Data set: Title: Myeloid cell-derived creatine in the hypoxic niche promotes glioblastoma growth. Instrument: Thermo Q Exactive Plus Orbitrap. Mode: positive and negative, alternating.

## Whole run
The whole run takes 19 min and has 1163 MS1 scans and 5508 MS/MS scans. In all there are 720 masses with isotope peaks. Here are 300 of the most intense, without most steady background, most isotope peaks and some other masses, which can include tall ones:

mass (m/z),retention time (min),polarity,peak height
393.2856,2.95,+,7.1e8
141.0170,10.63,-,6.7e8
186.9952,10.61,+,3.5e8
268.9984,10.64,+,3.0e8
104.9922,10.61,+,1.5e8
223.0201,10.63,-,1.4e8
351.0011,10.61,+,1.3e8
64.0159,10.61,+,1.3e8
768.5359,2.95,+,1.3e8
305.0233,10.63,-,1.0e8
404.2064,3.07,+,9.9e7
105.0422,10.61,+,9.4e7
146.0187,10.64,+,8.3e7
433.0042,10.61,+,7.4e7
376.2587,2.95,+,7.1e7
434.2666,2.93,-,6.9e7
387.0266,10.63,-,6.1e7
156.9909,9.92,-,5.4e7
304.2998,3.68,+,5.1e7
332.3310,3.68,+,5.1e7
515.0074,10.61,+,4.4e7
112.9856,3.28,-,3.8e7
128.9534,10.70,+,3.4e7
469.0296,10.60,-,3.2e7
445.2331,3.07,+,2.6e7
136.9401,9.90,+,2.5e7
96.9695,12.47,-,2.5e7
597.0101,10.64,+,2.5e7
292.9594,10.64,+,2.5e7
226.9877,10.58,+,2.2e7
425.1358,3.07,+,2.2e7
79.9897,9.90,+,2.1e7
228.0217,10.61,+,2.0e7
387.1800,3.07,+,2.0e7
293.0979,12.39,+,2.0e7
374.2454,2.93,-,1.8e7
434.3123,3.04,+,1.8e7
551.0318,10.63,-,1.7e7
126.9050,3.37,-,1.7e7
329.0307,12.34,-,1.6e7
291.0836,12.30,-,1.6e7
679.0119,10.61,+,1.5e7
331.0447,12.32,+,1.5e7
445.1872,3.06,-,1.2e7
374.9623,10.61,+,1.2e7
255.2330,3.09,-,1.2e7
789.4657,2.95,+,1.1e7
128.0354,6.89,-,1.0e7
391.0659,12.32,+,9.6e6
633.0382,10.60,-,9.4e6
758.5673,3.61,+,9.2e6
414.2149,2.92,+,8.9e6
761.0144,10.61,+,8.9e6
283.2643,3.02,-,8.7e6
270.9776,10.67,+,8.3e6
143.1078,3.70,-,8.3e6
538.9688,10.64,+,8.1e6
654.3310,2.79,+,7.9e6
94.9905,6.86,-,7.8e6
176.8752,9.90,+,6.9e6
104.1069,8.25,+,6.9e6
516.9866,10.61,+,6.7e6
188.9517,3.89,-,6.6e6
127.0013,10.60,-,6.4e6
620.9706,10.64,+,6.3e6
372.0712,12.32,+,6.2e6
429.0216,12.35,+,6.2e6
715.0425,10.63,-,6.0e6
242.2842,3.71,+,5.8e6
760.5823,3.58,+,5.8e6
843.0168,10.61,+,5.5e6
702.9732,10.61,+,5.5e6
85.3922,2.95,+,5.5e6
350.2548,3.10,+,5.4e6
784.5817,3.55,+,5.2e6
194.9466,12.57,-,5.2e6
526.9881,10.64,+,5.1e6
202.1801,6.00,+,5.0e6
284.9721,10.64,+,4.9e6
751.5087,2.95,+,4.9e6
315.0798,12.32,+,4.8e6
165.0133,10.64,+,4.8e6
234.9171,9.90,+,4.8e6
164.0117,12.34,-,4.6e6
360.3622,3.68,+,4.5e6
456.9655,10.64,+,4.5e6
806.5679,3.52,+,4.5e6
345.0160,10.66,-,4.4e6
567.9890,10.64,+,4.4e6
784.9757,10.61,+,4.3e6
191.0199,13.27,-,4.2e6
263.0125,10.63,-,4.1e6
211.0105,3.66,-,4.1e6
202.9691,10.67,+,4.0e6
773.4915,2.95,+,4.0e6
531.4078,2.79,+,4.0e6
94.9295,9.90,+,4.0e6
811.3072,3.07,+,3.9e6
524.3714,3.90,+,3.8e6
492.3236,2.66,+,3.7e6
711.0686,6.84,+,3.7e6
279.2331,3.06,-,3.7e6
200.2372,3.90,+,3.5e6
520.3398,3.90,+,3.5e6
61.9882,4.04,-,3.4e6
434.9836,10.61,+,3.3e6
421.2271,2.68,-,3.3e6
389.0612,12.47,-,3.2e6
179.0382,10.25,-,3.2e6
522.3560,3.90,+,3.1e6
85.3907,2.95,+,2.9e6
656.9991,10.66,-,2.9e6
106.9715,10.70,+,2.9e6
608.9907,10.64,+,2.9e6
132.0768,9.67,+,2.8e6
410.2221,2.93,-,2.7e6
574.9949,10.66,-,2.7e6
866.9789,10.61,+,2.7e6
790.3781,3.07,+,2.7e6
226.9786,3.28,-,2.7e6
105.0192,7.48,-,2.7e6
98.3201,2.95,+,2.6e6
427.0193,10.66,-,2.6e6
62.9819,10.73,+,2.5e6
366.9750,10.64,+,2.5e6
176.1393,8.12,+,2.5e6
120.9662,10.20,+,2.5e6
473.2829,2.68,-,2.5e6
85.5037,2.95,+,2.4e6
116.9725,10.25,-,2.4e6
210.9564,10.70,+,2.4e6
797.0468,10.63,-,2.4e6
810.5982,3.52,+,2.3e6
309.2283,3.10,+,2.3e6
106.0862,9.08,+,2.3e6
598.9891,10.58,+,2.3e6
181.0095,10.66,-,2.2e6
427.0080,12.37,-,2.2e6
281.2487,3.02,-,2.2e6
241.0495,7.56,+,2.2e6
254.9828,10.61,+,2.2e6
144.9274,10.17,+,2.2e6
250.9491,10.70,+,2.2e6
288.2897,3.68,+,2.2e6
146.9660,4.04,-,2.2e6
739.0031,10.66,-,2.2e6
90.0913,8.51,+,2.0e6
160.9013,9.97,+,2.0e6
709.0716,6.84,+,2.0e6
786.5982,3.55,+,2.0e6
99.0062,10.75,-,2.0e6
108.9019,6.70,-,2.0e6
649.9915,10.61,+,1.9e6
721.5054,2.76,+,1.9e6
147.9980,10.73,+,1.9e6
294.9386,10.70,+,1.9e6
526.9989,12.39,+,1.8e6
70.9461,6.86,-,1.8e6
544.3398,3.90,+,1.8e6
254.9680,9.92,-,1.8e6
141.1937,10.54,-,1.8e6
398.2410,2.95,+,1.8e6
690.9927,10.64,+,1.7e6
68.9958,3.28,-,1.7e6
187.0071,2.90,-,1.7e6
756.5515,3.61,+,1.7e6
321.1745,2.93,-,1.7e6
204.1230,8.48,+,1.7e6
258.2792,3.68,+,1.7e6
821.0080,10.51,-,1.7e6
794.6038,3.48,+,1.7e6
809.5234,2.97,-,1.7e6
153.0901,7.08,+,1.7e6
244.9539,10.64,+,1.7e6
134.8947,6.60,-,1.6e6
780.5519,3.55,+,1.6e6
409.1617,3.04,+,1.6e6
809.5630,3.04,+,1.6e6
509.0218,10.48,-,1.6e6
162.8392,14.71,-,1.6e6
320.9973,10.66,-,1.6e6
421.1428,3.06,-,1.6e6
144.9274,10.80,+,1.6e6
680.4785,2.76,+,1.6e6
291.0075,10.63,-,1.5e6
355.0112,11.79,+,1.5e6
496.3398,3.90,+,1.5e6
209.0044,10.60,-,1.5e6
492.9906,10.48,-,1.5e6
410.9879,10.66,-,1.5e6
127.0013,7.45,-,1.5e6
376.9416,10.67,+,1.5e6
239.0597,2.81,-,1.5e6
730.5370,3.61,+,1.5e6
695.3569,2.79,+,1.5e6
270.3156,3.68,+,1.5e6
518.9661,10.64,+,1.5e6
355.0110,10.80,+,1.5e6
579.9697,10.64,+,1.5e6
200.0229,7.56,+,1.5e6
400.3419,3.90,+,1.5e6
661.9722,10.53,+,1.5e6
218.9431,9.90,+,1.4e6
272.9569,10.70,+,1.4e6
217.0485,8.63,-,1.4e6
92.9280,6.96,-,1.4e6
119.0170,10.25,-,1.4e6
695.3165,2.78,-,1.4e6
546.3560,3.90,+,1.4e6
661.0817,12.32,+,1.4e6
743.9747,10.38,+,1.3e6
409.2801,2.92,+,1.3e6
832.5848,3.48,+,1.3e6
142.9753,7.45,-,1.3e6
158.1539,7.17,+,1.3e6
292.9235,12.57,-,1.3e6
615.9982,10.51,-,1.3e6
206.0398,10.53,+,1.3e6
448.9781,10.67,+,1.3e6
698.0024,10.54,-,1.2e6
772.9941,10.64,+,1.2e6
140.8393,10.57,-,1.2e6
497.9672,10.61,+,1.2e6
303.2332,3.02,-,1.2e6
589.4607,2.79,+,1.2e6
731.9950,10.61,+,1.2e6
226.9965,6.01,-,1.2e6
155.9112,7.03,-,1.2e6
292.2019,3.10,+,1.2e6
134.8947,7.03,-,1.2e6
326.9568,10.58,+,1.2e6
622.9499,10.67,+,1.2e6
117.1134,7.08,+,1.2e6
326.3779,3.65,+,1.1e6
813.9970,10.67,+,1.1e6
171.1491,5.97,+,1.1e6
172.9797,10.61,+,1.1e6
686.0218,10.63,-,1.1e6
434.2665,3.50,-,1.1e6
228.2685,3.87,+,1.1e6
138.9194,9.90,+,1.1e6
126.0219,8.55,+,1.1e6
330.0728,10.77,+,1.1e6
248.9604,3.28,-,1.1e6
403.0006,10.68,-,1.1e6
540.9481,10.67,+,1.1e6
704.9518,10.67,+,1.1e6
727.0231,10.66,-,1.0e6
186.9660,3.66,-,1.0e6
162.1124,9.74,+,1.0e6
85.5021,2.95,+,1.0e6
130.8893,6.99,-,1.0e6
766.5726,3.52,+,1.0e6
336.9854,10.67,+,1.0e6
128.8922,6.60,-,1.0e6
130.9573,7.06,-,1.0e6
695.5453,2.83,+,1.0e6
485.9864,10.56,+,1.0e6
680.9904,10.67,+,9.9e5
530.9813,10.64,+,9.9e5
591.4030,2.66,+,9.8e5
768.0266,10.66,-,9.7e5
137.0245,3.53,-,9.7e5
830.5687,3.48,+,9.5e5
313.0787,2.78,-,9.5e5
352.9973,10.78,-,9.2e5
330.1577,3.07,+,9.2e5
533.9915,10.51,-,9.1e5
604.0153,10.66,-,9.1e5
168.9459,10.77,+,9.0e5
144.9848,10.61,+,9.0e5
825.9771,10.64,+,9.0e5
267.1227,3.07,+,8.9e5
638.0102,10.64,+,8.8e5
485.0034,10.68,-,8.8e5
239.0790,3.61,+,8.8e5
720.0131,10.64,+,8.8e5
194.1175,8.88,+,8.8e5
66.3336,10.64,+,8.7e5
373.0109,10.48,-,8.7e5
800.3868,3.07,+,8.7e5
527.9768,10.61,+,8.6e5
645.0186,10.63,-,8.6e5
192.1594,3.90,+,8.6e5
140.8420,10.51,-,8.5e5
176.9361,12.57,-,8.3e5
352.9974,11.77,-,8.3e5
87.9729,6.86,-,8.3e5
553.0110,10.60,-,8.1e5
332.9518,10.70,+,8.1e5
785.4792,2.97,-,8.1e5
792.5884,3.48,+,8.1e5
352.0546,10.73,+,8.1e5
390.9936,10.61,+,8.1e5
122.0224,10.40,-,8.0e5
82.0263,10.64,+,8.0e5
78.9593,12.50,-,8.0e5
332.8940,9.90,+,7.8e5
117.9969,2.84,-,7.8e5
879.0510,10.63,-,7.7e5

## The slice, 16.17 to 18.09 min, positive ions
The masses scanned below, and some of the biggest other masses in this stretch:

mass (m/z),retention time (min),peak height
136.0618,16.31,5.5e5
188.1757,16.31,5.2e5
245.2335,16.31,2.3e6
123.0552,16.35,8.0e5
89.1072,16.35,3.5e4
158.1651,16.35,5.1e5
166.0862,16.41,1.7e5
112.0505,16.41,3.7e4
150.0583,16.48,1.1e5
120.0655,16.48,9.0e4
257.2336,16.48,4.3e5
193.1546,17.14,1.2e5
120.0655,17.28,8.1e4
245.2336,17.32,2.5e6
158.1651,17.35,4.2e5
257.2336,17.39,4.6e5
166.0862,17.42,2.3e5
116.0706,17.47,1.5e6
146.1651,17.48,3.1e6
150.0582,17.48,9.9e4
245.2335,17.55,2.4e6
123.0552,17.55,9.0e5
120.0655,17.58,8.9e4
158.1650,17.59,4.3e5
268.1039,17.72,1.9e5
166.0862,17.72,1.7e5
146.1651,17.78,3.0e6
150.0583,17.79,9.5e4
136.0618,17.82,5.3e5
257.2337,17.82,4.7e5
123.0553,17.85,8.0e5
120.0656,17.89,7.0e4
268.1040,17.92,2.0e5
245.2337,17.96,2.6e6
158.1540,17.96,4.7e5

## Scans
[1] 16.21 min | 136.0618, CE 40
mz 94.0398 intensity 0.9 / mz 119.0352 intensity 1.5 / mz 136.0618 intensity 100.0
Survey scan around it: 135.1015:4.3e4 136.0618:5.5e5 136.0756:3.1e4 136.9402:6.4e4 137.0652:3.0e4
Ion formula C5H6N5+; adduct and structure open. Estimated probability 1.00.
Peak formulas, by exact mass:
  136.0618 = C5H6N5+ (precursor)
  119.0352 = C5H3N4+
  94.0398 = C4H4N3+

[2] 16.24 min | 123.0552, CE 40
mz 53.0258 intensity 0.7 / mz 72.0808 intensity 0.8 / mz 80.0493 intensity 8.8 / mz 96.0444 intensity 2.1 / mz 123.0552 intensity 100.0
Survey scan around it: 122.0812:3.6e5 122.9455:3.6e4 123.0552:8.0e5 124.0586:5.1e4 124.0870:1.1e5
C6H7N2O+; most likely C6H6N2O as [M+H]+. No structure assigned. Estimated probability 0.96.
Peak formulas, by exact mass:
  123.0552 = C6H7N2O+ (precursor)
  96.0444 = C5H6NO+
  80.0493 = C5H6N+
Chance of each structure for C6H6N2O [M+H]+:
  Nicotinamide, NC(=O)c1cccnc1, p=48%
  Isonicotinamide, NC(=O)c1ccncc1, p=35%
  none of these, p=17%

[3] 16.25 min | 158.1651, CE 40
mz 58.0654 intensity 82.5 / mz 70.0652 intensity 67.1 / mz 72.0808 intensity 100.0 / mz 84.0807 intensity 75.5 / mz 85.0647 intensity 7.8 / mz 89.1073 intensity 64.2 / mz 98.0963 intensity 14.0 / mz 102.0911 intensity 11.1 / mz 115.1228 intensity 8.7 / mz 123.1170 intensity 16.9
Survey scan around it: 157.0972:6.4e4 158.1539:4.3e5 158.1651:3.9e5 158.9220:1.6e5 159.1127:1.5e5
C8H20N3+; most likely C8H19N3 as [M+H]+. No structure assigned. Estimated probability 0.94. Likely class: Organonitrogen compounds.
Peak formulas, by exact mass:
  115.1228 = C6H15N2+
  98.0963 = C6H12N+
  89.1073 = C4H13N2+
  84.0807 = C5H10N+
  72.0808 = C4H10N+
  70.0652 = C4H8N+
  58.0654 = C3H8N+
Chance of each structure for C8H19N3 [M+H]+:
  NCC=CCNCCCCN (in silico), p=15%
  CNCCCNCC=CCN (in silico), p=3%
  none of these, p=82%

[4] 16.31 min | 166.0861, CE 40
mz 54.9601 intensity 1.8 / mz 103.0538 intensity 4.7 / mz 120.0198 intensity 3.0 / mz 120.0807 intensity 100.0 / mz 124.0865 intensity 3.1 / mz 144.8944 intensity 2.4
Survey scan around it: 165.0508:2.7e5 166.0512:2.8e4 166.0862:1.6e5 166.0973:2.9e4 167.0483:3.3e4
[M+H]+ of C9H11NO2: Phenylalanine, NC(Cc1ccccc1)C(=O)O. Estimated probability 0.93. Likely class: Carboxylic acids and derivatives.
Peak formulas, by exact mass:
  120.0807 = C8H10N+ phenylalanine immonium
  103.0538 = C8H7+
Chance of each structure for C9H11NO2 [M+H]+:
  Phenylalanine, NC(Cc1ccccc1)C(=O)O, p=93%
  none of these, p=7%

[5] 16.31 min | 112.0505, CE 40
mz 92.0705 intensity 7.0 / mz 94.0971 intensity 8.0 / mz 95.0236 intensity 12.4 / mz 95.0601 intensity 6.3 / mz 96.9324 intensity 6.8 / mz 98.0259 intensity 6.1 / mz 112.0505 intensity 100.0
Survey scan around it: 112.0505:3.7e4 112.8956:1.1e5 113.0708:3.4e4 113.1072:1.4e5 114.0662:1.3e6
C4H6N3O+; most likely C4H5N3O as [M+H]+. No structure assigned. The spectrum may be mixed.

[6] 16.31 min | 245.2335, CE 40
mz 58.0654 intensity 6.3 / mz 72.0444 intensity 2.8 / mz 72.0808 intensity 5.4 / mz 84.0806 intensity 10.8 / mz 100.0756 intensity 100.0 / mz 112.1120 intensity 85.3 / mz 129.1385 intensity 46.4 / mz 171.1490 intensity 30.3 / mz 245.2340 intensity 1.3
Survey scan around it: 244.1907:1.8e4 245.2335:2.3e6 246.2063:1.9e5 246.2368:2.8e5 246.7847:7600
N1-acetylspermine, C12H28N4O, [M+H]+, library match (level 2). SMILES CC(=O)NCCCNCCCCNCCCN.
Peak formulas, by exact mass:
  245.2340 = C12H29N4O+ (precursor)
  171.1490 = C9H19N2O+ (piece *CCCCNCCCNC(C)=O)
  129.1385 = C7H17N2+ (piece *CCCCNCCCN)
  112.1120 = C7H14N+
  100.0756 = C5H10NO+ (piece *CCCNC(C)=O)
  84.0806 = C5H10N+
  72.0444 = C3H6NO+
  58.0654 = C3H8N+

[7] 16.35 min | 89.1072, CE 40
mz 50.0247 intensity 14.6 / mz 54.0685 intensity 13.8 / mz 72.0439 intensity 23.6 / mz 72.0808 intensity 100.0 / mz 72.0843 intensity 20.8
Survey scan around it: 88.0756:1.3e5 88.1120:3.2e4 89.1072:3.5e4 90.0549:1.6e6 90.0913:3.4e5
C4H13N2+; most likely C4H12N2 as [M+H]+. No structure assigned. Estimated probability 0.95.
Peak formulas, by exact mass:
  72.0808 = C4H10N+
Chance of each structure for C4H12N2 [M+H]+:
  Putrescine, NCCCCN, p=36%
  none of these, p=64%

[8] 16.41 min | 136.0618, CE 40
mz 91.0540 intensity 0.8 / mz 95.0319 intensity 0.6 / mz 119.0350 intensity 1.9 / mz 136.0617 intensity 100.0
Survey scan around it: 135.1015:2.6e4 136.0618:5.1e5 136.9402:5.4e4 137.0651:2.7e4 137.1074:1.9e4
Ion formula C5H6N5+; adduct and structure open. Estimated probability 1.00.
Peak formulas, by exact mass:
  136.0617 = C5H6N5+ (precursor)
  119.0350 = C5H3N4+

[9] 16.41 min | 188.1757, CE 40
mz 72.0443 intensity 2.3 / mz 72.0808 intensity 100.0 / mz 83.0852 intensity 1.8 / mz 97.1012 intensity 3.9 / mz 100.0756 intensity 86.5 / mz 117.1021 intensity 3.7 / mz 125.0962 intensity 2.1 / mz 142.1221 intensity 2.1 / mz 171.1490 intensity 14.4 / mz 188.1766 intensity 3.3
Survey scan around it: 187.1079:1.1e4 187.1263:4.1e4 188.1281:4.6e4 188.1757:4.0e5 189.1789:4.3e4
[M+H]+ of C9H21N3O; probably N8-Acetylspermidine, CC(=O)NCCCCNCCCN or a near isomer. Estimated probability 0.71.
Peak formulas, by exact mass:
  188.1766 = C9H22N3O+ (precursor)
  171.1490 = C9H19N2O+
  100.0756 = C5H10NO+
  72.0808 = C4H10N+

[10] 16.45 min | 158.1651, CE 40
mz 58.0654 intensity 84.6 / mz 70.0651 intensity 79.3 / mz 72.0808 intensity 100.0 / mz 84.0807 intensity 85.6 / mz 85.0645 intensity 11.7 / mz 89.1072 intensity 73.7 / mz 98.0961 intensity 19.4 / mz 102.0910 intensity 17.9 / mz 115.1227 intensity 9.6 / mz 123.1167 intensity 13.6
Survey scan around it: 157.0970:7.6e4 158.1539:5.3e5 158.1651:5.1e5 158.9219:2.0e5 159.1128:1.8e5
C8H20N3+; most likely C8H19N3 as [M+H]+. No structure assigned. Estimated probability 0.94.
Peak formulas, by exact mass:
  115.1227 = C6H15N2+
  98.0961 = C6H12N+
  89.1072 = C4H13N2+
  84.0807 = C5H10N+
  72.0808 = C4H10N+
  70.0651 = C4H8N+
  58.0654 = C3H8N+
Chance of each structure for C8H19N3 [M+H]+:
  NCC=CCNCCCCN (in silico), p=15%
  CNCCCNCC=CCN (in silico), p=3%
  none of these, p=82%

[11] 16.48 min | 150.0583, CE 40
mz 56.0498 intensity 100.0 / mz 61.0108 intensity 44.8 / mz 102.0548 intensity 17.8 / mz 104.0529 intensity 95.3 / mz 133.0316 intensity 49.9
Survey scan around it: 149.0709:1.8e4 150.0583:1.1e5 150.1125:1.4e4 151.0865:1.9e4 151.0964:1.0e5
Putatively Methionine (C5H11NO2S, [M+H]+): CSCCC(N)C(=O)O.
Peak formulas, by exact mass:
  133.0316 = C5H9O2S+
  104.0529 = C4H10NS+
  102.0548 = C4H8NO2+
  61.0108 = C2H5S+
  56.0498 = C3H6N+

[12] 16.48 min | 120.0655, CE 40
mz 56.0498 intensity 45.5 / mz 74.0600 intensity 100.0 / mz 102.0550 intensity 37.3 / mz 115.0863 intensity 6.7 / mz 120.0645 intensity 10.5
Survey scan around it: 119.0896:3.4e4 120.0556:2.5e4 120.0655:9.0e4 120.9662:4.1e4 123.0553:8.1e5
C4H10NO3+; most likely C4H9NO3 as [M+H]+. No structure assigned. Estimated probability 1.00. Likely class: Carboxylic acids and derivatives.
Peak formulas, by exact mass:
  120.0645 = C4H10NO3+ (precursor)
  102.0550 = C4H8NO2+
  74.0600 = C3H8NO+
  56.0498 = C3H6N+
Chance of each structure for C4H9NO3 [M+H]+:
  threonine, CC(O)C(N)C(=O)O, p=16%
  none of these, p=84%

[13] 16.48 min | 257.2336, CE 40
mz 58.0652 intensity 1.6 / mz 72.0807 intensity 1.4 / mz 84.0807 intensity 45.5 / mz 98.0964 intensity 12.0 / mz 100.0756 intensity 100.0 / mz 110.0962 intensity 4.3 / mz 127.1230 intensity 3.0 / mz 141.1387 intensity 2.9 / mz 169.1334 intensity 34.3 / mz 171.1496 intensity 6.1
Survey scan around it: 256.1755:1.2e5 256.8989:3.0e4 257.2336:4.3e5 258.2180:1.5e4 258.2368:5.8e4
C13H29N4O+; most likely C13H28N4O as [M+H]+. No structure assigned. Estimated probability 0.74.
Peak formulas, by exact mass:
  171.1496 = C9H19N2O+
  169.1334 = C9H17N2O+
  110.0962 = C7H12N+
  100.0756 = C5H10NO+
  98.0964 = C6H12N+
  84.0807 = C5H10N+

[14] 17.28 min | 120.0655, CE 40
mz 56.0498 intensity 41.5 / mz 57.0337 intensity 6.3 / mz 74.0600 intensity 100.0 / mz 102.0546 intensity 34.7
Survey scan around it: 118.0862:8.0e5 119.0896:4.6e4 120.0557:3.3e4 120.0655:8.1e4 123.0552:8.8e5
C4H10NO3+; most likely C4H9NO3 as [M+H]+. No structure assigned. Estimated probability 1.00.
Peak formulas, by exact mass:
  102.0546 = C4H8NO2+
  74.0600 = C3H8NO+
  57.0337 = C3H5O+
  56.0498 = C3H6N+
Chance of each structure for C4H9NO3 [M+H]+:
  threonine, CC(O)C(N)C(=O)O, p=16%
  none of these, p=84%

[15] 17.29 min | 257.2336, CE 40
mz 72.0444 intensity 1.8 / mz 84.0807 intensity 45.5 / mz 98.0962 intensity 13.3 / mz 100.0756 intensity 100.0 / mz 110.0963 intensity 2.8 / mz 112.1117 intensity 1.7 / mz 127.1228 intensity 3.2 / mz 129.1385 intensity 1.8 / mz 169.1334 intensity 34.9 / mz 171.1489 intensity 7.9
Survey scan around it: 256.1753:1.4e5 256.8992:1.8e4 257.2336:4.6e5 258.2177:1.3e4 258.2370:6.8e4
C13H29N4O+; most likely C13H28N4O as [M+H]+. No structure assigned. Estimated probability 0.74.
Peak formulas, by exact mass:
  171.1489 = C9H19N2O+
  169.1334 = C9H17N2O+
  100.0756 = C5H10NO+
  98.0962 = C6H12N+
  84.0807 = C5H10N+

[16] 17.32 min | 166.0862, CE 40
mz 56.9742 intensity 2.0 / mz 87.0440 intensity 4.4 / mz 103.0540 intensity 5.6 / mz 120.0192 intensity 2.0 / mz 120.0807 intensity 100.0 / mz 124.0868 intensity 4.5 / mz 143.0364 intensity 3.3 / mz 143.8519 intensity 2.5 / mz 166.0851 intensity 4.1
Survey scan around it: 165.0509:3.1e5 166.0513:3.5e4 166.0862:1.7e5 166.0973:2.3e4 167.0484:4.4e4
[M+H]+ of C9H11NO2: Phenylalanine, NC(Cc1ccccc1)C(=O)O. Estimated probability 0.93. Likely class: Carboxylic acids and derivatives.
Peak formulas, by exact mass:
  166.0851 = C9H12NO2+ (precursor)
  120.0807 = C8H10N+ phenylalanine immonium
  103.0540 = C8H7+
  87.0440 = C4H7O2+
Chance of each structure for C9H11NO2 [M+H]+:
  Phenylalanine, NC(Cc1ccccc1)C(=O)O, p=93%
  none of these, p=7%

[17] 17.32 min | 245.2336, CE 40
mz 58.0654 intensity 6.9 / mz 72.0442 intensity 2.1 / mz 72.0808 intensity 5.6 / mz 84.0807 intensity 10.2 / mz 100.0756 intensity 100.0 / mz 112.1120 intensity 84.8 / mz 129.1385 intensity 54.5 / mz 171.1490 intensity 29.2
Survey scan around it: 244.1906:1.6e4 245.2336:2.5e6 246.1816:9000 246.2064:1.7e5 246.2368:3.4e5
N1-acetylspermine, C12H28N4O, [M+H]+, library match (level 2). SMILES CC(=O)NCCCNCCCCNCCCN.
Peak formulas, by exact mass:
  171.1490 = C9H19N2O+ (piece *CCCCNCCCNC(C)=O)
  129.1385 = C7H17N2+ (piece *CCCCNCCCN)
  112.1120 = C7H14N+
  100.0756 = C5H10NO+ (piece *CCCNC(C)=O)
  84.0807 = C5H10N+
  72.0442 = C3H6NO+
  58.0654 = C3H8N+

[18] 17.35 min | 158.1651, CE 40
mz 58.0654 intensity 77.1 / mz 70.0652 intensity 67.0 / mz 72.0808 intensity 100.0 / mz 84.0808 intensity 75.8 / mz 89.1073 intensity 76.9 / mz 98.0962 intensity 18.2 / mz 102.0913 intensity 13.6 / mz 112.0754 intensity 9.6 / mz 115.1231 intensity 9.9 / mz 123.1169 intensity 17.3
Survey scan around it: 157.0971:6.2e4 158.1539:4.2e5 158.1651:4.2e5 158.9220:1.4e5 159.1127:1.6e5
C8H20N3+; most likely C8H19N3 as [M+H]+. No structure assigned. Estimated probability 0.94.
Peak formulas, by exact mass:
  115.1231 = C6H15N2+
  98.0962 = C6H12N+
  89.1073 = C4H13N2+
  84.0808 = C5H10N+
  72.0808 = C4H10N+
  70.0652 = C4H8N+
  58.0654 = C3H8N+
Chance of each structure for C8H19N3 [M+H]+:
  NCC=CCNCCCCN (in silico), p=15%
  CNCCCNCC=CCN (in silico), p=3%
  none of these, p=82%

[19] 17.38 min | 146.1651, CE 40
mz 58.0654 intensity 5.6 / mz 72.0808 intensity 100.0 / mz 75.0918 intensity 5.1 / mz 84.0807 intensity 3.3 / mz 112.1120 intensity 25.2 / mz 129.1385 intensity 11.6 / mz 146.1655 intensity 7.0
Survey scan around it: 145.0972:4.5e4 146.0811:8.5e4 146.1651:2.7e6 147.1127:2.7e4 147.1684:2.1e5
[M+H]+, C7H19N3, NCCCCNCCCN, spermidine [level 2] Regioisomers cannot be ruled out by MS2.
Peak formulas, by exact mass:
  146.1655 = C7H20N3+ (precursor)
  129.1385 = C7H17N2+
  75.0918 = C3H11N2+
  72.0808 = C4H10N+ (piece *CCCCN)
  58.0654 = C3H8N+

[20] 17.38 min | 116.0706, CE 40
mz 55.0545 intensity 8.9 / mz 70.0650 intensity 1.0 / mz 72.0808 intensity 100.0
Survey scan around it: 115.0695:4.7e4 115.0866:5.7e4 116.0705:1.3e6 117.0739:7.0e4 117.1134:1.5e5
Ion formula C5H10NO2+; adduct and structure open. Estimated probability 1.00.
Peak formulas, by exact mass:
  72.0808 = C4H10N+
  55.0545 = C4H7+

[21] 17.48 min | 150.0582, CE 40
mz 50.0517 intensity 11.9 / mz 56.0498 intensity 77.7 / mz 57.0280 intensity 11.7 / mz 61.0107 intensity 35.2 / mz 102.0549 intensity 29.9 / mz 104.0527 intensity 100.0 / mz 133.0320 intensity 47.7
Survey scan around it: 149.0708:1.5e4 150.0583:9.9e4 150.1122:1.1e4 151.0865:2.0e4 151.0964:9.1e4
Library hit: Methionine; C5H11NO2S; [M+H]+; CSCCC(N)C(=O)O.
Peak formulas, by exact mass:
  133.0320 = C5H9O2S+
  104.0527 = C4H10NS+
  102.0549 = C4H8NO2+
  61.0107 = C2H5S+
  56.0498 = C3H6N+

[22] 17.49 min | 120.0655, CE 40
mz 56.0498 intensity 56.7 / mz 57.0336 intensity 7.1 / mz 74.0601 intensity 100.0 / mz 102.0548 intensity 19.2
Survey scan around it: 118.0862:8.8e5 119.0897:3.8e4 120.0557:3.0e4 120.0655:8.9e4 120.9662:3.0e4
C4H10NO3+; most likely C4H9NO3 as [M+H]+. No structure assigned. Estimated probability 1.00. Likely class: Carboxylic acids and derivatives.
Peak formulas, by exact mass:
  102.0548 = C4H8NO2+
  74.0601 = C3H8NO+
  57.0336 = C3H5O+
  56.0498 = C3H6N+
Chance of each structure for C4H9NO3 [M+H]+:
  threonine, CC(O)C(N)C(=O)O, p=16%
  none of these, p=84%

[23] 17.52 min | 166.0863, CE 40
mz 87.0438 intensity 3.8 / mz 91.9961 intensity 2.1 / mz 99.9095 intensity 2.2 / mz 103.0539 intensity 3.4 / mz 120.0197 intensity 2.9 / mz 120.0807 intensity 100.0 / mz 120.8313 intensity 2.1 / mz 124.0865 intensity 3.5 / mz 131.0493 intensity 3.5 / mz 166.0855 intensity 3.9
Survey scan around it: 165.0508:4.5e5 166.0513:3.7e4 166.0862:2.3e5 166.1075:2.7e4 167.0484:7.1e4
[M+H]+ of C9H11NO2: Phenylalanine, NC(Cc1ccccc1)C(=O)O. Estimated probability 0.93. Likely class: Carboxylic acids and derivatives.
Peak formulas, by exact mass:
  166.0855 = C9H12NO2+ (precursor)
  120.0807 = C8H10N+ phenylalanine immonium
Chance of each structure for C9H11NO2 [M+H]+:
  Phenylalanine, NC(Cc1ccccc1)C(=O)O, p=93%
  none of these, p=7%

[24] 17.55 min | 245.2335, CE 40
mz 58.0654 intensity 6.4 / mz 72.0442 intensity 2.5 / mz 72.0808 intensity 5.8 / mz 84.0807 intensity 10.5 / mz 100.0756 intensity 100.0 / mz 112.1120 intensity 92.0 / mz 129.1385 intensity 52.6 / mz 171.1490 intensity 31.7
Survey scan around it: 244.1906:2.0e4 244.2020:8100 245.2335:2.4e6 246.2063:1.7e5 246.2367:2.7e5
Putatively N1-acetylspermine (C12H28N4O, [M+H]+): CC(=O)NCCCNCCCCNCCCN.
Peak formulas, by exact mass:
  171.1490 = C9H19N2O+ (piece *CCCCNCCCNC(C)=O)
  129.1385 = C7H17N2+ (piece *CCCCNCCCN)
  112.1120 = C7H14N+
  100.0756 = C5H10NO+ (piece *CCCNC(C)=O)
  84.0807 = C5H10N+
  72.0442 = C3H6NO+
  58.0654 = C3H8N+

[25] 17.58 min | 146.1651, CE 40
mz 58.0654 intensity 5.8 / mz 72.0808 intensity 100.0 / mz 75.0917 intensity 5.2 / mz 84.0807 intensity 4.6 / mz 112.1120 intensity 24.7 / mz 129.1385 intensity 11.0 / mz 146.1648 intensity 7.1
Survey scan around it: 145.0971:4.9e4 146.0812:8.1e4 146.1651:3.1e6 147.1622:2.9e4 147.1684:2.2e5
[M+H]+, C7H19N3, C(CCCN)NCCCN, spermidine [level 2] Isomers are not excluded.
Peak formulas, by exact mass:
  146.1648 = C7H20N3+ (precursor)
  129.1385 = C7H17N2+
  75.0917 = C3H11N2+
  72.0808 = C4H10N+ (piece *CCCCN)
  58.0654 = C3H8N+

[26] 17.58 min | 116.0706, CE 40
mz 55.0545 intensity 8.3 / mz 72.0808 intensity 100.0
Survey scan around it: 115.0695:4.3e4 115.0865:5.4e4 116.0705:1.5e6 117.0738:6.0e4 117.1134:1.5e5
Ion formula C5H10NO2+; adduct and structure open. Estimated probability 1.00.
Peak formulas, by exact mass:
  72.0808 = C4H10N+
  55.0545 = C4H7+

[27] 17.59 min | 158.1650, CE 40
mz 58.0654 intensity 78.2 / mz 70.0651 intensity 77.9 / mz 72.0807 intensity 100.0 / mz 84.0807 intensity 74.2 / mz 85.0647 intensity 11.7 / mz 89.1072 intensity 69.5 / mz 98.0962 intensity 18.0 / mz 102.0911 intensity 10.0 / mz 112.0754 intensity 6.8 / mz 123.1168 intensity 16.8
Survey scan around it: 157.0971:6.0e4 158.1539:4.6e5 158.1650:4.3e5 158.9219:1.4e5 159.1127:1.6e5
C8H20N3+; most likely C8H19N3 as [M+H]+. No structure assigned. Estimated probability 0.94.
Peak formulas, by exact mass:
  98.0962 = C6H12N+
  89.1072 = C4H13N2+
  84.0807 = C5H10N+
  72.0807 = C4H10N+
  70.0651 = C4H8N+
  58.0654 = C3H8N+
Chance of each structure for C8H19N3 [M+H]+:
  NCC=CCNCCCCN (in silico), p=15%
  CNCCCNCC=CCN (in silico), p=3%
  none of these, p=82%

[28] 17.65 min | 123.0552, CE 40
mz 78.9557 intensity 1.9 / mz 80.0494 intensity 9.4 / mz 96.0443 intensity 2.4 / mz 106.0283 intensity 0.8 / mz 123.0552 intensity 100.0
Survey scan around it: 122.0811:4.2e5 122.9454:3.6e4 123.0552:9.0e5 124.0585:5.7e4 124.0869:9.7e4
[M+H]+ of C6H6N2O: Nicotinamide, NC(=O)c1cccnc1. Estimated probability 0.91.
Peak formulas, by exact mass:
  123.0552 = C6H7N2O+ (precursor)
  106.0283 = C6H4NO+
  96.0443 = C5H6NO+
  80.0494 = C5H6N+
Chance of each structure for C6H6N2O [M+H]+:
  Nicotinamide, NC(=O)c1cccnc1, p=91%
  none of these, p=9%

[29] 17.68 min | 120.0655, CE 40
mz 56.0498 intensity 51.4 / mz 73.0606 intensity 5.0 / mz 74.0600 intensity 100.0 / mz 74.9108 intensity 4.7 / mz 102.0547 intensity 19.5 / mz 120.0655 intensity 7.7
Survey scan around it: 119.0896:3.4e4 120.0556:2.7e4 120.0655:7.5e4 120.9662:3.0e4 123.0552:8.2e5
C4H10NO3+; most likely C4H9NO3 as [M+H]+. No structure assigned. Estimated probability 1.00.
Peak formulas, by exact mass:
  120.0655 = C4H10NO3+ (precursor)
  102.0547 = C4H8NO2+
  74.0600 = C3H8NO+
  56.0498 = C3H6N+
Chance of each structure for C4H9NO3 [M+H]+:
  threonine, CC(O)C(N)C(=O)O, p=16%
  none of these, p=84%

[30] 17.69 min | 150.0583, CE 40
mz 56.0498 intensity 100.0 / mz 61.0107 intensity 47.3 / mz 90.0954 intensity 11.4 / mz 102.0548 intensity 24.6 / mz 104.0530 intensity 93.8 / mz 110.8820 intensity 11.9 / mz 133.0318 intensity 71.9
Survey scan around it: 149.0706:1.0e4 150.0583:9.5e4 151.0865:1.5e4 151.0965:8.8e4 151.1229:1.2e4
[M+H]+ of Methionine (C5H11NO2S); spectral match. C(=O)(O)C(N)CCSC.
Peak formulas, by exact mass:
  133.0318 = C5H9O2S+
  104.0530 = C4H10NS+
  102.0548 = C4H8NO2+
  61.0107 = C2H5S+
  56.0498 = C3H6N+

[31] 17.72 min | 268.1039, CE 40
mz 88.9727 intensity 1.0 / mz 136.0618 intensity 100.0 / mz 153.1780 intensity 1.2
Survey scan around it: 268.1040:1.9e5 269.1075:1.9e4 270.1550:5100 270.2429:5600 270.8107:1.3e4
Ion formula C10H14N5O4+; adduct and structure open. Estimated probability 0.93.
Peak formulas, by exact mass:
  136.0618 = C5H6N5+
Chance of each structure for C10H13N5O4 [M+H]+:
  2-(hydroxymethyl)-5-(2-imino-1H-purin-9-yl)oxolane-3,4-diol, N=c1nc2c(c[nH]1)ncn2C1OC(CO)C(O)C1O, p=14%
  Adenosine, Nc1ncnc2c1ncn2C1OC(CO)C(O)C1O, p=8%
  2-(6-aminopurin-9-yl)oxane-3,4,5-triol, Nc1ncnc2c1ncn2C1OCC(O)C(O)C1O, p=7%
  Nc1nncc2c1ncn2C1OC(CO)C(O)C1O, p=4%
  none of these, p=67%

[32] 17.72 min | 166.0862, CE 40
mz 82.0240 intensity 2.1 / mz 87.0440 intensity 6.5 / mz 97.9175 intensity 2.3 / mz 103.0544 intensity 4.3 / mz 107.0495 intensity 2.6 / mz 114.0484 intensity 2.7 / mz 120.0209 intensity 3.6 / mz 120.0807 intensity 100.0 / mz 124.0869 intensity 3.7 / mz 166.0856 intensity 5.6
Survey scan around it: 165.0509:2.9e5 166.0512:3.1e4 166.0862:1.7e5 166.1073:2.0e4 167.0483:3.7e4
[M+H]+ of C9H11NO2: Phenylalanine, NC(Cc1ccccc1)C(=O)O. Estimated probability 0.92.
Peak formulas, by exact mass:
  166.0856 = C9H12NO2+ (precursor)
  120.0807 = C8H10N+ phenylalanine immonium
  103.0544 = C8H7+
  87.0440 = C4H7O2+
Chance of each structure for C9H11NO2 [M+H]+:
  Phenylalanine, NC(Cc1ccccc1)C(=O)O, p=92%
  none of these, p=8%

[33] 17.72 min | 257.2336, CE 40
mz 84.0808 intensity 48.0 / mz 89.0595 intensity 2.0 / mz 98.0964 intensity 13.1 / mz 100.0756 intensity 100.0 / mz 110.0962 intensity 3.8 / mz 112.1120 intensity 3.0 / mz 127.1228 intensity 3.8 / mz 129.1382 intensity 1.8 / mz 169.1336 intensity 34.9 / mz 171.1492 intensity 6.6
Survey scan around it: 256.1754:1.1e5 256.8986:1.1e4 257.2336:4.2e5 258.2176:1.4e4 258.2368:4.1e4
C13H29N4O+; most likely C13H28N4O as [M+H]+. No structure assigned. Estimated probability 0.74.
Peak formulas, by exact mass:
  171.1492 = C9H19N2O+
  169.1336 = C9H17N2O+
  100.0756 = C5H10NO+
  98.0964 = C6H12N+
  84.0808 = C5H10N+

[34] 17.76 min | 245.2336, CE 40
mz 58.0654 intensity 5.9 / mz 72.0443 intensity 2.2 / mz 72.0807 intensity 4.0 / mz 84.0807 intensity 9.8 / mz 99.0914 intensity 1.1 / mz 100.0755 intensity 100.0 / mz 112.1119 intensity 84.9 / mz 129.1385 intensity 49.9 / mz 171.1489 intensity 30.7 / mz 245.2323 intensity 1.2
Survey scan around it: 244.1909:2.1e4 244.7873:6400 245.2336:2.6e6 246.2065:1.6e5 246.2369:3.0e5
Putatively N1-acetylspermine (C12H28N4O, [M+H]+): CC(=O)NCCCNCCCCNCCCN.
Peak formulas, by exact mass:
  245.2323 = C12H29N4O+ (precursor)
  171.1489 = C9H19N2O+ (piece *CCCCNCCCNC(C)=O)
  129.1385 = C7H17N2+ (piece *CCCCNCCCN)
  112.1119 = C7H14N+
  100.0755 = C5H10NO+ (piece *CCCNC(C)=O)
  84.0807 = C5H10N+
  72.0443 = C3H6NO+
  58.0654 = C3H8N+

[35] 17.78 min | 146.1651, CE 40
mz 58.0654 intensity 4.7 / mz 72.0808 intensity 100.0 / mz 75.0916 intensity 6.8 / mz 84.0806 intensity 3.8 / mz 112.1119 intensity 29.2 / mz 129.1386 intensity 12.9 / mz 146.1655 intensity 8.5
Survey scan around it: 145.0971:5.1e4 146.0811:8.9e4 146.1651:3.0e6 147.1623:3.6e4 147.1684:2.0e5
Putatively spermidine (C7H19N3, [M+H]+): NCCCCNCCCN.
Peak formulas, by exact mass:
  146.1655 = C7H20N3+ (precursor)
  129.1386 = C7H17N2+
  75.0916 = C3H11N2+
  72.0808 = C4H10N+ (piece *CCCCN)
  58.0654 = C3H8N+

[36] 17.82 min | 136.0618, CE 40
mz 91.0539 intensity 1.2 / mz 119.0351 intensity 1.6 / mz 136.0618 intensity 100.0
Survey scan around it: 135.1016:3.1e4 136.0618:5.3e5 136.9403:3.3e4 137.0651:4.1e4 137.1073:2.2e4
Ion formula C5H6N5+; adduct and structure open. Estimated probability 1.00.
Peak formulas, by exact mass:
  136.0618 = C5H6N5+ (precursor)
  119.0351 = C5H3N4+

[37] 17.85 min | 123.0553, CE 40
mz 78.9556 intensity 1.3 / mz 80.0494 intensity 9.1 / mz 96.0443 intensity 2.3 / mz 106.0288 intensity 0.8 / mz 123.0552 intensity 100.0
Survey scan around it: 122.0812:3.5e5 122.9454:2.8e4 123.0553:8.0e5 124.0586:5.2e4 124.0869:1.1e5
[M+H]+ of C6H6N2O: Nicotinamide, NC(=O)c1cccnc1. Estimated probability 0.91. Likely class: Pyridines and derivatives.
Peak formulas, by exact mass:
  123.0552 = C6H7N2O+ (precursor)
  106.0288 = C6H4NO+
  96.0443 = C5H6NO+
  80.0494 = C5H6N+
Chance of each structure for C6H6N2O [M+H]+:
  Nicotinamide, NC(=O)c1cccnc1, p=91%
  none of these, p=9%

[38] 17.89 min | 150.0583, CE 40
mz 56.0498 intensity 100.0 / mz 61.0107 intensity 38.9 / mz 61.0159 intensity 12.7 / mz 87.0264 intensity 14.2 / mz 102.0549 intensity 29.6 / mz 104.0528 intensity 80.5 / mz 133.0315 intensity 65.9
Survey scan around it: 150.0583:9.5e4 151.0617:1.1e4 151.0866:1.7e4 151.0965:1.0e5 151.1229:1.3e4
Putatively Methionine (C5H11NO2S, [M+H]+): CSCCC(N)C(=O)O.
Peak formulas, by exact mass:
  133.0315 = C5H9O2S+
  104.0528 = C4H10NS+
  102.0549 = C4H8NO2+
  87.0264 = C4H7S+
  61.0107 = C2H5S+
  56.0498 = C3H6N+

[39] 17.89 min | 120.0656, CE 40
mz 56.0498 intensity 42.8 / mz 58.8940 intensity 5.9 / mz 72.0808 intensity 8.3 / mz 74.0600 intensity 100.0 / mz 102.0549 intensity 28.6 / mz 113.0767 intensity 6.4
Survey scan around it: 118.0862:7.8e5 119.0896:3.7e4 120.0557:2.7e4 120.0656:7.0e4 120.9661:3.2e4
C4H10NO3+; most likely C4H9NO3 as [M+H]+. No structure assigned. Estimated probability 0.99.
Peak formulas, by exact mass:
  102.0549 = C4H8NO2+
  74.0600 = C3H8NO+
  56.0498 = C3H6N+
Chance of each structure for C4H9NO3 [M+H]+:
  threonine, CC(O)C(N)C(=O)O, p=16%
  none of these, p=84%

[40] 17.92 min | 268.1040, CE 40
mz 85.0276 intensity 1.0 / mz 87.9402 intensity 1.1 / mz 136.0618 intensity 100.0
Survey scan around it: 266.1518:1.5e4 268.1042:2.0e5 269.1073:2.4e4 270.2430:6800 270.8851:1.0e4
Ion formula C10H14N5O4+; adduct and structure open. Estimated probability 0.99.
Peak formulas, by exact mass:
  136.0618 = C5H6N5+
Chance of each structure for C10H13N5O4 [M+H]+:
  2-(hydroxymethyl)-5-(2-imino-1H-purin-9-yl)oxolane-3,4-diol, N=c1nc2c(c[nH]1)ncn2C1OC(CO)C(O)C1O, p=14%
  Adenosine, Nc1ncnc2c1ncn2C1OC(CO)C(O)C1O, p=8%
  2-(6-aminopurin-9-yl)oxane-3,4,5-triol, Nc1ncnc2c1ncn2C1OCC(O)C(O)C1O, p=4%
  none of these, p=74%

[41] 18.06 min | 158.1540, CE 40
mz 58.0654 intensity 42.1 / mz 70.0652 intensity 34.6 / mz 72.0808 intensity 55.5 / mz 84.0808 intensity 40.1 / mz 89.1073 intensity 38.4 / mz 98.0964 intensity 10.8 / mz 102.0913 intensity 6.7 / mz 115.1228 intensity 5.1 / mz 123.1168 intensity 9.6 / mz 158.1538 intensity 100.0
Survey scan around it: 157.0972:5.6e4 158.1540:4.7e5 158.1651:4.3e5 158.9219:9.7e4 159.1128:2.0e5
C9H20NO+; most likely C9H19NO as [M+H]+. No structure assigned. Estimated probability 0.74. The spectrum may be mixed.
Peak formulas, by exact mass:
  158.1538 = C9H20NO+ (precursor)
  123.1168 = C9H15+
  102.0913 = C5H12NO+
  98.0964 = C6H12N+
  84.0808 = C5H10N+
  72.0808 = C4H10N+
  70.0652 = C4H8N+
  58.0654 = C3H8N+
Chance of each structure for C9H19NO [M+H]+:
  2,2,6,6-Tetramethyl-4-piperidinol, CC1(C)CC(O)CC(C)(C)N1, p=44%
  none of these, p=56%

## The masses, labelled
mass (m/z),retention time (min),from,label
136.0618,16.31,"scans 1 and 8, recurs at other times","C5H6N5+ (perhaps background, or a peak's tail)"
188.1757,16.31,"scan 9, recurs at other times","likely N8-Acetylspermidine or an isomer, C9H21N3O [M+H]+ (perhaps background, or a peak's tail)"
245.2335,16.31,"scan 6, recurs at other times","putatively N1-acetylspermine, C12H28N4O [M+H]+ (perhaps background, or a peak's tail)"
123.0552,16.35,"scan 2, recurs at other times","probably C6H6N2O [M+H]+ (perhaps background, or a peak's tail)"
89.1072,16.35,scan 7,probably C4H12N2 [M+H]+
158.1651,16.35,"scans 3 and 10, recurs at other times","probably C8H19N3 [M+H]+ (perhaps background, or a peak's tail)"
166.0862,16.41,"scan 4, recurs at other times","Phenylalanine, C9H11NO2 [M+H]+ (perhaps background, or a peak's tail)"
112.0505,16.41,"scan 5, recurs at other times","probably C4H5N3O [M+H]+ (the spectrum may be mixed) (perhaps background, or a peak's tail)"
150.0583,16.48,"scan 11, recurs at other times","putatively Methionine, C5H11NO2S [M+H]+ (perhaps background, or a peak's tail)"
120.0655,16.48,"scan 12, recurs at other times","probably C4H9NO3 [M+H]+ (perhaps background, or a peak's tail)"
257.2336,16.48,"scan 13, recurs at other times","probably C13H28N4O [M+H]+ (perhaps background, or a peak's tail)"
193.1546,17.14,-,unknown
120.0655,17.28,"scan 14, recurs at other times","probably C4H9NO3 [M+H]+ (perhaps background, or a peak's tail)"
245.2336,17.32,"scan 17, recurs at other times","putatively N1-acetylspermine, C12H28N4O [M+H]+ (perhaps background, or a peak's tail)"
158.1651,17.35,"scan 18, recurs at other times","probably C8H19N3 [M+H]+ (perhaps background, or a peak's tail)"
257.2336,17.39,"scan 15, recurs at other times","probably C13H28N4O [M+H]+ (perhaps background, or a peak's tail)"
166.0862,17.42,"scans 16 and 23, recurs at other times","Phenylalanine, C9H11NO2 [M+H]+ (perhaps background, or a peak's tail)"
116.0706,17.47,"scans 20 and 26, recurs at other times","C5H10NO2+ (perhaps background, or a peak's tail)"
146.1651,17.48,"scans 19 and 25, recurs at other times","putatively spermidine, C7H19N3 [M+H]+ (perhaps background, or a peak's tail)"
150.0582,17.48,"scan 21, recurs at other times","putatively Methionine, C5H11NO2S [M+H]+ (perhaps background, or a peak's tail)"
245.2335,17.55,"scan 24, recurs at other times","putatively N1-acetylspermine, C12H28N4O [M+H]+ (perhaps background, or a peak's tail)"
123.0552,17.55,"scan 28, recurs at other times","Nicotinamide, C6H6N2O [M+H]+ (perhaps background, or a peak's tail)"
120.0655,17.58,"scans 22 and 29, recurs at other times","probably C4H9NO3 [M+H]+ (perhaps background, or a peak's tail)"
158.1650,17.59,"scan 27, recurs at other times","probably C8H19N3 [M+H]+ (perhaps background, or a peak's tail)"
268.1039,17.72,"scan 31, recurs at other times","C10H14N5O4+ (perhaps background, or a peak's tail)"
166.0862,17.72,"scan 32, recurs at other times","Phenylalanine, C9H11NO2 [M+H]+ (perhaps background, or a peak's tail)"
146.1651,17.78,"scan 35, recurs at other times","putatively spermidine, C7H19N3 [M+H]+ (perhaps background, or a peak's tail)"
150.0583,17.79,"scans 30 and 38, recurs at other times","putatively Methionine, C5H11NO2S [M+H]+ (perhaps background, or a peak's tail)"
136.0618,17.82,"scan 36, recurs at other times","C5H6N5+ (perhaps background, or a peak's tail)"
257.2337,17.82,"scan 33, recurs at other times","probably C13H28N4O [M+H]+ (perhaps background, or a peak's tail)"
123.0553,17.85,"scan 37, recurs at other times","Nicotinamide, C6H6N2O [M+H]+ (perhaps background, or a peak's tail)"
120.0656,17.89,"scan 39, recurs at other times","probably C4H9NO3 [M+H]+ (perhaps background, or a peak's tail)"
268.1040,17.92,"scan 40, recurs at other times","C10H14N5O4+ (perhaps background, or a peak's tail)"
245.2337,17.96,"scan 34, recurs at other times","putatively N1-acetylspermine, C12H28N4O [M+H]+ (perhaps background, or a peak's tail)"
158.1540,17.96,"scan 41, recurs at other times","probably C9H19NO [M+H]+ (the spectrum may be mixed) (perhaps background, or a peak's tail)"